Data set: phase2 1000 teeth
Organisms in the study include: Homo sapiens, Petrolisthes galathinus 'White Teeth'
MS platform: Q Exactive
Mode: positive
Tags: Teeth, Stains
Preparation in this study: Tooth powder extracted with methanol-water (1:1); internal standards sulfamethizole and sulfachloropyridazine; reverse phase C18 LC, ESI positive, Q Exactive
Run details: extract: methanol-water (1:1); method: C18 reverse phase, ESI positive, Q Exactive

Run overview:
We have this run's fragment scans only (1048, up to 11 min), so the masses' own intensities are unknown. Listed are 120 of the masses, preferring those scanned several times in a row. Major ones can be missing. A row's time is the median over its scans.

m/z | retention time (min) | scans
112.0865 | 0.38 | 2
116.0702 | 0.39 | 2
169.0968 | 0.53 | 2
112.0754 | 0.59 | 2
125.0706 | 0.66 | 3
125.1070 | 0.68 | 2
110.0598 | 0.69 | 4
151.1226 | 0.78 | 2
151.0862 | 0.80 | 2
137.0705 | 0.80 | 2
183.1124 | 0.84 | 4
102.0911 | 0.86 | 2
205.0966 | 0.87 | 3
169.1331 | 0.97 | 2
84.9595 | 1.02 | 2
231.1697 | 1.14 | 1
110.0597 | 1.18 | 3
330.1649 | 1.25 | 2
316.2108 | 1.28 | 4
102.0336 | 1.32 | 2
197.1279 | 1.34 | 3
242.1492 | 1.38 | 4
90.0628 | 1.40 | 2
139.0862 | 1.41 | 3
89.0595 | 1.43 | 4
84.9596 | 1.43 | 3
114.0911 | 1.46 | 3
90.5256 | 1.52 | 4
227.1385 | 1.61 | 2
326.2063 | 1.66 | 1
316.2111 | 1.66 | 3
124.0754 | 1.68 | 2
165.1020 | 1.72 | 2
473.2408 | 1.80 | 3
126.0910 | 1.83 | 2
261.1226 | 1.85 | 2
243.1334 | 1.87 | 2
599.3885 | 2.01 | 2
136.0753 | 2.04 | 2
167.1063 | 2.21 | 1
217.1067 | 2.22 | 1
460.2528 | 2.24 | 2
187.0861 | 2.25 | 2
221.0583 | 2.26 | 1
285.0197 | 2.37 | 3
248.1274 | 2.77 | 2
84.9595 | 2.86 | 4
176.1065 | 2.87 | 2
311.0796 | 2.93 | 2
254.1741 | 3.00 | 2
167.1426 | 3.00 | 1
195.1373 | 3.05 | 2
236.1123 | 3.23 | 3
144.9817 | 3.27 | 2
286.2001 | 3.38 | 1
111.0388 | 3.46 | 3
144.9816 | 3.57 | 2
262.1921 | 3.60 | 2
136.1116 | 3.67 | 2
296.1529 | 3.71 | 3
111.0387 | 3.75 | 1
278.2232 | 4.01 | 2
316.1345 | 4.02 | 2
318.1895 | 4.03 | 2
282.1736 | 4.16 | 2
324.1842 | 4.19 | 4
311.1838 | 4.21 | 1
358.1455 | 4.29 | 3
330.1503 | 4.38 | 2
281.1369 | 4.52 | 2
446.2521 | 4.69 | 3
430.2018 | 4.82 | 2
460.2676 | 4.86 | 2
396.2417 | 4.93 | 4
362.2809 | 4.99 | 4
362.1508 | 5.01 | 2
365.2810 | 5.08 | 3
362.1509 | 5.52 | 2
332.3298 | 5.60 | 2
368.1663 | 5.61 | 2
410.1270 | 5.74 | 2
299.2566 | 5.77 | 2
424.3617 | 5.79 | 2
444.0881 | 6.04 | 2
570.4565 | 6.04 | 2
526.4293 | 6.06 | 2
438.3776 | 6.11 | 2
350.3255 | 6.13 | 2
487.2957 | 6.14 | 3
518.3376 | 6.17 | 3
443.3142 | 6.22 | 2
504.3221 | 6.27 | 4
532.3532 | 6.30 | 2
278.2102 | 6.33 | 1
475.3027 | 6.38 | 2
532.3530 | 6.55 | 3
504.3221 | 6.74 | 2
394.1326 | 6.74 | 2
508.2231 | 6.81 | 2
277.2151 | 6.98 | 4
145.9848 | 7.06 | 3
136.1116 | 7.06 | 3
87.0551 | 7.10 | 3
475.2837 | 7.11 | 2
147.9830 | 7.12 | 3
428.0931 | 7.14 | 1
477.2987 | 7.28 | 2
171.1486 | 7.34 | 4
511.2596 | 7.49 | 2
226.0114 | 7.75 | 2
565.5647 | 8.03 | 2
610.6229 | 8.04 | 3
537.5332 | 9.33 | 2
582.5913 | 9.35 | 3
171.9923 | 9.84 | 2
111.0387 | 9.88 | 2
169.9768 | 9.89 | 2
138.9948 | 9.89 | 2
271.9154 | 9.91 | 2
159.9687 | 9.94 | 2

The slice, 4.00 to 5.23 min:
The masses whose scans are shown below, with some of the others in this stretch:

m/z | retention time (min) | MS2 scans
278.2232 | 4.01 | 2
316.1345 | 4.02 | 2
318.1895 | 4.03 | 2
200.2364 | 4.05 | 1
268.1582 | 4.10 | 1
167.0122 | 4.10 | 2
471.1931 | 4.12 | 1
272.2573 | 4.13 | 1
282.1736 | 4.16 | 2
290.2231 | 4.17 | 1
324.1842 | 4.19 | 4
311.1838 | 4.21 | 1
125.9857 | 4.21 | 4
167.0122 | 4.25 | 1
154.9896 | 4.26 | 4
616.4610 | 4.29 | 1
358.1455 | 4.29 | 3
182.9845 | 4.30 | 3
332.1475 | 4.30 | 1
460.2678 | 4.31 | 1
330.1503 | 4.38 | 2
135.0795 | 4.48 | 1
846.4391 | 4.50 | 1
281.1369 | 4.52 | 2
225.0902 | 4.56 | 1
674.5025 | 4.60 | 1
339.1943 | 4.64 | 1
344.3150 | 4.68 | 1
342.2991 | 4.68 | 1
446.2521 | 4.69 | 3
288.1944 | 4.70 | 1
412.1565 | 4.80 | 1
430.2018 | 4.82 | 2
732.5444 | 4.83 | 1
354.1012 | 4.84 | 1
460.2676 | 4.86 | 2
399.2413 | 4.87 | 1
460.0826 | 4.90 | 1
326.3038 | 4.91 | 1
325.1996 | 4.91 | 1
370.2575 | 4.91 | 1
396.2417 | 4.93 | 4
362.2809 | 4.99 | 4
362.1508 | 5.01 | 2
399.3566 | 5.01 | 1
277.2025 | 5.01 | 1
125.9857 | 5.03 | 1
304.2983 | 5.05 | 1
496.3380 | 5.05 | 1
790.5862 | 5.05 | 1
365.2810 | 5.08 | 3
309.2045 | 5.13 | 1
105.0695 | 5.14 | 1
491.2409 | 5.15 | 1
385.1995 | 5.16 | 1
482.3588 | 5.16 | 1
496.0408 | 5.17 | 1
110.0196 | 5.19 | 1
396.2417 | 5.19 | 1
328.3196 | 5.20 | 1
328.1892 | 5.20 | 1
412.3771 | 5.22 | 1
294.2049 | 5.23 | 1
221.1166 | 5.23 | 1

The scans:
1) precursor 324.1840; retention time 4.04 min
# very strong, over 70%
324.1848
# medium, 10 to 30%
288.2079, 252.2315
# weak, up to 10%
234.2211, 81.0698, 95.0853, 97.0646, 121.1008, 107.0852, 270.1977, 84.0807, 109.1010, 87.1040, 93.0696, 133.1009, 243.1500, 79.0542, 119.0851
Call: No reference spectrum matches. No confident formula. Neutral losses: HCl to 288.2079. Fragments with one fitting formula: 133.1009 C10H13+, 121.1008 C9H13+, 109.1010 C8H13+, 107.0852 C8H11+, 97.0646 C6H9O+, 95.0853 C7H11+, 93.0696 C7H9+, 84.0807 C5H10N+, 81.0698 C6H9+.

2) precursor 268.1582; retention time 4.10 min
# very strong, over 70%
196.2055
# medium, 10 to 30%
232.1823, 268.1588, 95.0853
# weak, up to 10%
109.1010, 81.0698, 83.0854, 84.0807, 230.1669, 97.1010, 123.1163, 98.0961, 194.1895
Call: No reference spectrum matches. No confident formula. Neutral losses: HCl to 232.1823. Fragments with one fitting formula: 109.1010 C8H13+, 95.0853 C7H11+, 81.0698 C6H9+.

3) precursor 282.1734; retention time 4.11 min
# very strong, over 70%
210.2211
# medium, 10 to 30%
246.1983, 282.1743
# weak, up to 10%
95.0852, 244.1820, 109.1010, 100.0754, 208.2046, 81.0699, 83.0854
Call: Ion formula probably C14H30Cl2N+. Some main peaks are unassigned, so the spectrum may be mixed.

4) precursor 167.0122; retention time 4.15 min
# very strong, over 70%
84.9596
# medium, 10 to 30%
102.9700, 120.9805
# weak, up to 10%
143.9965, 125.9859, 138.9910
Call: Likely inorganic or metal-containing ion.

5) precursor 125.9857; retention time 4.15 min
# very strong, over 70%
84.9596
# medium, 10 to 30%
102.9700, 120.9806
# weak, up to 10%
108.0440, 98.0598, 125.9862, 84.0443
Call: Likely calcium adduct ion: CaC3H4NO2+.

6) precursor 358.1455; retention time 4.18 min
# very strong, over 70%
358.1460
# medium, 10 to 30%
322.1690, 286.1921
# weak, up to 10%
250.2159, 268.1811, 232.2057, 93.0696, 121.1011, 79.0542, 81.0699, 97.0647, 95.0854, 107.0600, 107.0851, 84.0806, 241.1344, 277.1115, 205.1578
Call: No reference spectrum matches. No confident formula. Neutral losses: HCl to 322.1690. Fragments with one fitting formula: 121.1011 C9H13+, 107.0851 C8H11+, 107.0600 C6H7N2+, 97.0647 C6H9O+, 95.0854 C7H11+, 93.0696 C7H9+, 81.0699 C6H9+, 79.0542 C6H7+.

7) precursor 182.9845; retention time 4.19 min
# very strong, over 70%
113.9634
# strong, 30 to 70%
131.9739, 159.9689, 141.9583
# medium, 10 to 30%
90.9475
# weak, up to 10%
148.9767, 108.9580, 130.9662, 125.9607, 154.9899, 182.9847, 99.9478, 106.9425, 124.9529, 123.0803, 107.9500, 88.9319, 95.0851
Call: Likely inorganic or metal-containing ion.

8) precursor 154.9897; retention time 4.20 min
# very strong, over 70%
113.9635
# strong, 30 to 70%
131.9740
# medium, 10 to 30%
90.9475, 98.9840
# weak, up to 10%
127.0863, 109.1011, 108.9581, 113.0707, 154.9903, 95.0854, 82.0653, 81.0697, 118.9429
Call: Likely inorganic or metal-containing ion.

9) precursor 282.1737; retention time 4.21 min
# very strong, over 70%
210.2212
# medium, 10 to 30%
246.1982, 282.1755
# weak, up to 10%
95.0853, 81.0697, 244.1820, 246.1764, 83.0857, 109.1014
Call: Ion formula probably C14H30Cl2N+. Some main peaks are unassigned, so the spectrum may be mixed.

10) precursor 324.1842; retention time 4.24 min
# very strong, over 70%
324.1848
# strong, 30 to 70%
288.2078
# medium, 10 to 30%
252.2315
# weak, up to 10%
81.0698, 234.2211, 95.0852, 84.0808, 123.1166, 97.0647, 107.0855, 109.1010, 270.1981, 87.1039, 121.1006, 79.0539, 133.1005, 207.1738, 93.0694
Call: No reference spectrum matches. No confident formula. Neutral losses: HCl to 288.2078. Fragments with one fitting formula: 95.0852 C7H11+, 81.0698 C6H9+.

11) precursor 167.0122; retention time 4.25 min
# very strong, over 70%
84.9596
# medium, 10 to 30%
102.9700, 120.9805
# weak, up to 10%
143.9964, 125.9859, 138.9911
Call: Likely inorganic or metal-containing ion.

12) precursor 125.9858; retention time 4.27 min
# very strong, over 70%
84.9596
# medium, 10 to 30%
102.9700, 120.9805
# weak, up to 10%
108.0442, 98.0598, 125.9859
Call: Likely calcium adduct ion: CaC3H4NO2+.

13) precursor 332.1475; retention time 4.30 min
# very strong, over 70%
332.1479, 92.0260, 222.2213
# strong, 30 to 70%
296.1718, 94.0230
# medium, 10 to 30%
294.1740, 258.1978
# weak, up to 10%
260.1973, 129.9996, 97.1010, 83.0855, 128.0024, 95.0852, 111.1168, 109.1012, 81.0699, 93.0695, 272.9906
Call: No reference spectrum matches. No confident formula. Neutral losses: HCl to 296.1718. Fragments with one fitting formula: 97.1010 C7H13+, 83.0855 C6H11+.

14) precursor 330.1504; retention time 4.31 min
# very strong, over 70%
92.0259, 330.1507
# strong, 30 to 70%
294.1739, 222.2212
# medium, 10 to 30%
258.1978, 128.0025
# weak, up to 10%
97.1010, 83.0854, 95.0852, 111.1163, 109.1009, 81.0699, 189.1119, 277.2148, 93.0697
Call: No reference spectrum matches. No confident formula. Neutral losses: HCl to 294.1739. Fragments with one fitting formula: 97.1010 C7H13+, 83.0854 C6H11+.

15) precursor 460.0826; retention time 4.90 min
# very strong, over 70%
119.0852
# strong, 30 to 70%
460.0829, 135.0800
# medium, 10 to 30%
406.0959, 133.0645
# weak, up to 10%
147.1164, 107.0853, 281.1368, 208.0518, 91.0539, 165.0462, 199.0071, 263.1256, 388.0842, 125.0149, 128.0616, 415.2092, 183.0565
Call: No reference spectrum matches. No confident formula. Fragments with one fitting formula: 147.1164 C11H15+, 119.0852 C9H11+, 107.0853 C8H11+, 91.0539 C7H7+.

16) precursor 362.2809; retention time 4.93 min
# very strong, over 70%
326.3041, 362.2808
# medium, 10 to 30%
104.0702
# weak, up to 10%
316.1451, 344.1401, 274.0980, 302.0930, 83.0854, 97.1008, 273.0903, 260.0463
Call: Ion formula probably C20H41ClNO2+.
Assigned peaks: 104.0702: C4H10NO2+; 326.3041: C20H40NO2+ (loss of HCl); 362.2808: C20H41ClNO2+ precursor
Candidates for C20H40ClNO2 [M+H]+, with the chance of each: CCCCCCCCCCCCCCC(Cl)C[N+](C)(C)CC(=O)[O-] (in silico): 0.15; not listed: 0.85

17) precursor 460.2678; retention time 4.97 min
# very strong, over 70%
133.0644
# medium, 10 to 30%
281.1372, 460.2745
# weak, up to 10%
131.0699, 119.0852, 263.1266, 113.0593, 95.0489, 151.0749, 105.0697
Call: Ion formula probably C26H38NO6+.
Assigned peaks: 119.0852: C9H11+; 131.0699: C6H11O3+; 133.0644: C9H9O+; 281.1372: C15H21O5+

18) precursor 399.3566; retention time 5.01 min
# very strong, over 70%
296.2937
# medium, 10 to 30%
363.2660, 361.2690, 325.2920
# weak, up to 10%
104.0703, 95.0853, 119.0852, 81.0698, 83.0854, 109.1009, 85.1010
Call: Tentatively pendecamaine, CCCCCCCCCCCCCCCC(=O)NCCC[N+](C)(C)CC(=O)[O-] or a related isomer (C23H46N2O3, [M+H]+). Likely class: Carboxylic acids and derivatives.
Assigned peaks: 296.2937: C19H38NO+

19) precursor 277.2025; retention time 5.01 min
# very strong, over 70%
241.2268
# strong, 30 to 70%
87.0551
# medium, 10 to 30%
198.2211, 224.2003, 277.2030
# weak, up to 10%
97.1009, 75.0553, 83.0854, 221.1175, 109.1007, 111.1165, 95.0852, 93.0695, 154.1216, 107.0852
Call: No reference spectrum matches. No confident formula. Neutral losses: HCl to 241.2268. Fragments with one fitting formula: 87.0551 C3H7N2O+.

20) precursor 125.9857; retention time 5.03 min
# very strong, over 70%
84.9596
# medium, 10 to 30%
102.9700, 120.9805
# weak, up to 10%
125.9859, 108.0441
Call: Likely calcium adduct ion: CaC3H4NO2+.

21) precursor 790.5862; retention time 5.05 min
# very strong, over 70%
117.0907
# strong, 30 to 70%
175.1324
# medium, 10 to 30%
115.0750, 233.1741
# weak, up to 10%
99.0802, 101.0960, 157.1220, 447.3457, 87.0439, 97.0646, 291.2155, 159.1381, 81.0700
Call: Likely CC(O)COC(C)COC(C)COC(C)COC(C)COC(C)COC(C)COC(C)COC(C)COC(C)COC(C)COC(C)COC(C)CO (C39H80O14, [M+NH4]+). Likely class: Organooxygen compounds.
Assigned peaks: 87.0439: C4H7O2+; 97.0646: C6H9O+; 99.0802: C6H11O+; 101.0960: C6H13O+; 115.0750: C6H11O2+; 117.0907: C6H13O2+; 157.1220: C9H17O2+; 175.1324: C9H19O3+; 233.1741: C12H25O4+
Candidates for C39H80O14 [M+NH4]+, with the chance of each: CC(O)COC(C)COC(C)COC(C)COC(C)COC(C)COC(C)COC(C)COC(C)COC(C)COC(C)COC(C)COC(C)CO: 0.76; not listed: 0.24

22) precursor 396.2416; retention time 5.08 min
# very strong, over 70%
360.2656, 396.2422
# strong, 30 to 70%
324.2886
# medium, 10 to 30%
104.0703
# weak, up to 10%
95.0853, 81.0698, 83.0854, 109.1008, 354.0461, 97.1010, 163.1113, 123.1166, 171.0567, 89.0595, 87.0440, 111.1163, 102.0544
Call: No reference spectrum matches. No confident formula. Neutral losses: HCl to 360.2656. Fragments with one fitting formula: 109.1008 C8H13+, 104.0703 C4H10NO2+, 95.0853 C7H11+, 83.0854 C6H11+, 81.0698 C6H9+.

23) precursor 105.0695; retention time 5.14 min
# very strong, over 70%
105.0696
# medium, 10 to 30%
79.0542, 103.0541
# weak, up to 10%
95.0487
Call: Ion formula C8H9+; adduct and structure open.

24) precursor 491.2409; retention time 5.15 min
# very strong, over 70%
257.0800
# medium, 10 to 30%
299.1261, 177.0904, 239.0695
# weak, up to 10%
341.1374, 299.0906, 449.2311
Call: Likely formula C30H34O6 ([M+H]+, ion C30H35O6+).
Assigned peaks: 177.0904: C11H13O2+; 239.0695: C15H11O3+; 257.0800: C15H13O4+; 299.1261: C18H19O4+; 341.1374: C20H21O5+

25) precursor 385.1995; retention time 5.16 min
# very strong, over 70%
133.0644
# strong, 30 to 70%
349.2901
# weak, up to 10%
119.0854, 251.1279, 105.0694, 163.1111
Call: Ion formula probably C23H29O5+.
Assigned peaks: 133.0644: C9H9O+

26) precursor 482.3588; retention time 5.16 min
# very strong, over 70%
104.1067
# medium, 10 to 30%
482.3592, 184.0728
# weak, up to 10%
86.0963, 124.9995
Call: Probably LPC O-16:0, C24H52NO6P, as [M+H]+.
Assigned peaks: 86.0963: C5H12N+; 104.1067: C5H14NO+; 124.9995: C2H6O4P+; 184.0728: C5H15NO4P+; 482.3592: C24H53NO6P+ precursor

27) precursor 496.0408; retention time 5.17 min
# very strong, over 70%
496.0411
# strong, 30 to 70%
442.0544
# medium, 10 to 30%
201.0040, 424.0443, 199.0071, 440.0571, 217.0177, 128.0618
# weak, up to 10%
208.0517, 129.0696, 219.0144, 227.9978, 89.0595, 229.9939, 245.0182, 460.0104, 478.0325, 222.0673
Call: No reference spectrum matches. No confident formula. Neutral losses: H2O to 478.0325. Fragments with one fitting formula: 129.0696 C10H9+, 89.0595 C4H9O2+.

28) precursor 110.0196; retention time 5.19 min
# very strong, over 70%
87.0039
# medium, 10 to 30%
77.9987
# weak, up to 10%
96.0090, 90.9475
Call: Likely inorganic or metal-containing ion. A better scan would help confirm this.

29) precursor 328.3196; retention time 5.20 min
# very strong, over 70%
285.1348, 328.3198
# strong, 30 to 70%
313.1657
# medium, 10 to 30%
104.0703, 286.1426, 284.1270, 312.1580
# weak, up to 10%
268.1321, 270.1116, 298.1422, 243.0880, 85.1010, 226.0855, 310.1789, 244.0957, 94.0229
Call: Likely formula C20H41NO2 ([M+H]+, ion C20H42NO2+). Some main peaks are unassigned, so the spectrum may be mixed.

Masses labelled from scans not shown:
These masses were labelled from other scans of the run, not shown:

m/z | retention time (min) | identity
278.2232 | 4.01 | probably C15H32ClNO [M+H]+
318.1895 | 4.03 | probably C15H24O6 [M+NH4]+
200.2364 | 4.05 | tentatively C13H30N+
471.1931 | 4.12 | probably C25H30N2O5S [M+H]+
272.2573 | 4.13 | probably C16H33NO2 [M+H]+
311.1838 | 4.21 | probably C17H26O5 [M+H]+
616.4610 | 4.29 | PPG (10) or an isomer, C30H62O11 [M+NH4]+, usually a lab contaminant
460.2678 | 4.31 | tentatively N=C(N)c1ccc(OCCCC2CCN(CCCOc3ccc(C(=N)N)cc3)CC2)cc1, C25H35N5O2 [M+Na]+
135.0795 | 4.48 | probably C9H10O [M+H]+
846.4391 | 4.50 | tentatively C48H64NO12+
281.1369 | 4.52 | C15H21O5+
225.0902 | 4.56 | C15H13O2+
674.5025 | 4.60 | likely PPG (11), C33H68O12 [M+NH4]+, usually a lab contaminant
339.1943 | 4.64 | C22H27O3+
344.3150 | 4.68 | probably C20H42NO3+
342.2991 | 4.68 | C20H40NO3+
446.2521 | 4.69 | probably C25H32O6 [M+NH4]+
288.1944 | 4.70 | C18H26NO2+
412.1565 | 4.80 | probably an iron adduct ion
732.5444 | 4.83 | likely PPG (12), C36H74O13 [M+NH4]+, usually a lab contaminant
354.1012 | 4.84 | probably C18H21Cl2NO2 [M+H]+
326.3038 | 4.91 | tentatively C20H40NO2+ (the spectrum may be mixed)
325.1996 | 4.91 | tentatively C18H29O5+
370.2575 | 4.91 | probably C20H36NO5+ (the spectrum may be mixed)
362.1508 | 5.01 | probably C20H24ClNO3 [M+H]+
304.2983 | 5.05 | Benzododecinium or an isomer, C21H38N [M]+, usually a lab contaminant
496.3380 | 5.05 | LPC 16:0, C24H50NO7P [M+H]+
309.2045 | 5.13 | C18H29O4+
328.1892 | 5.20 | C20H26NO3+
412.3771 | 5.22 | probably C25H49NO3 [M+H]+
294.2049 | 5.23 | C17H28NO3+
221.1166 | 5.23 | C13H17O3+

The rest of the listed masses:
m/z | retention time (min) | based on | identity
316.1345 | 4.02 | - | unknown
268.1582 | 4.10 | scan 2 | unknown
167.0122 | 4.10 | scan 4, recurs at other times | probably an inorganic or metal-containing ion (perhaps background, or a peak's tail)
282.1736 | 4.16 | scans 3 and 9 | tentatively C14H30Cl2N+ (the spectrum may be mixed)
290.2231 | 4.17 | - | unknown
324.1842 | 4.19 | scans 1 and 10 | unknown
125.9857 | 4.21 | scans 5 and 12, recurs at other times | probably a calcium adduct ion (perhaps background, or a peak's tail)
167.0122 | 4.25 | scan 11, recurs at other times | probably an inorganic or metal-containing ion (perhaps background, or a peak's tail)
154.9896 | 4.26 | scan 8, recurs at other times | probably an inorganic or metal-containing ion (perhaps background, or a peak's tail)
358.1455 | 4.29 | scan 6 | unknown
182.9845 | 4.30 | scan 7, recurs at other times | probably an inorganic or metal-containing ion (perhaps background, or a peak's tail)
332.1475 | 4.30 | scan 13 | unknown
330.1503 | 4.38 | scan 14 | unknown
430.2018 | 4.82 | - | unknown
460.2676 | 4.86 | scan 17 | tentatively C26H38NO6+
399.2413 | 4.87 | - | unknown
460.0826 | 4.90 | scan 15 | unknown
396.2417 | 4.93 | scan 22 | unknown
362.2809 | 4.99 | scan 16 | tentatively C20H41ClNO2+
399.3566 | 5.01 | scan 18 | tentatively pendecamaine or an isomer, C23H46N2O3 [M+H]+, usually a lab contaminant
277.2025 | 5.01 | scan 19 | unknown
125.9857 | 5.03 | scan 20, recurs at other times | probably a calcium adduct ion (perhaps background, or a peak's tail)
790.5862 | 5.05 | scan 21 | likely CC(O)COC(C)COC(C)COC(C)COC(C)COC(C)COC(C)COC(C)COC(C)COC(C)COC(C)COC(C)COC(C)CO, C39H80O14 [M+NH4]+, usually a lab contaminant
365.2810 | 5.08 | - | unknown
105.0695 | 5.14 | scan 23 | probably C8H9+
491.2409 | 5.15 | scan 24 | probably C30H34O6 [M+H]+
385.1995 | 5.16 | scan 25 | tentatively C23H29O5+
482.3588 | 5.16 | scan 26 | likely LPC O-16:0, C24H52NO6P [M+H]+
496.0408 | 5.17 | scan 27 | unknown
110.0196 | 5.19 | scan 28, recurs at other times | probably an inorganic or metal-containing ion (perhaps background, or a peak's tail)
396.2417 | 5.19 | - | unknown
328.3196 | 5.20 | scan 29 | probably C20H41NO2 [M+H]+ (the spectrum may be mixed)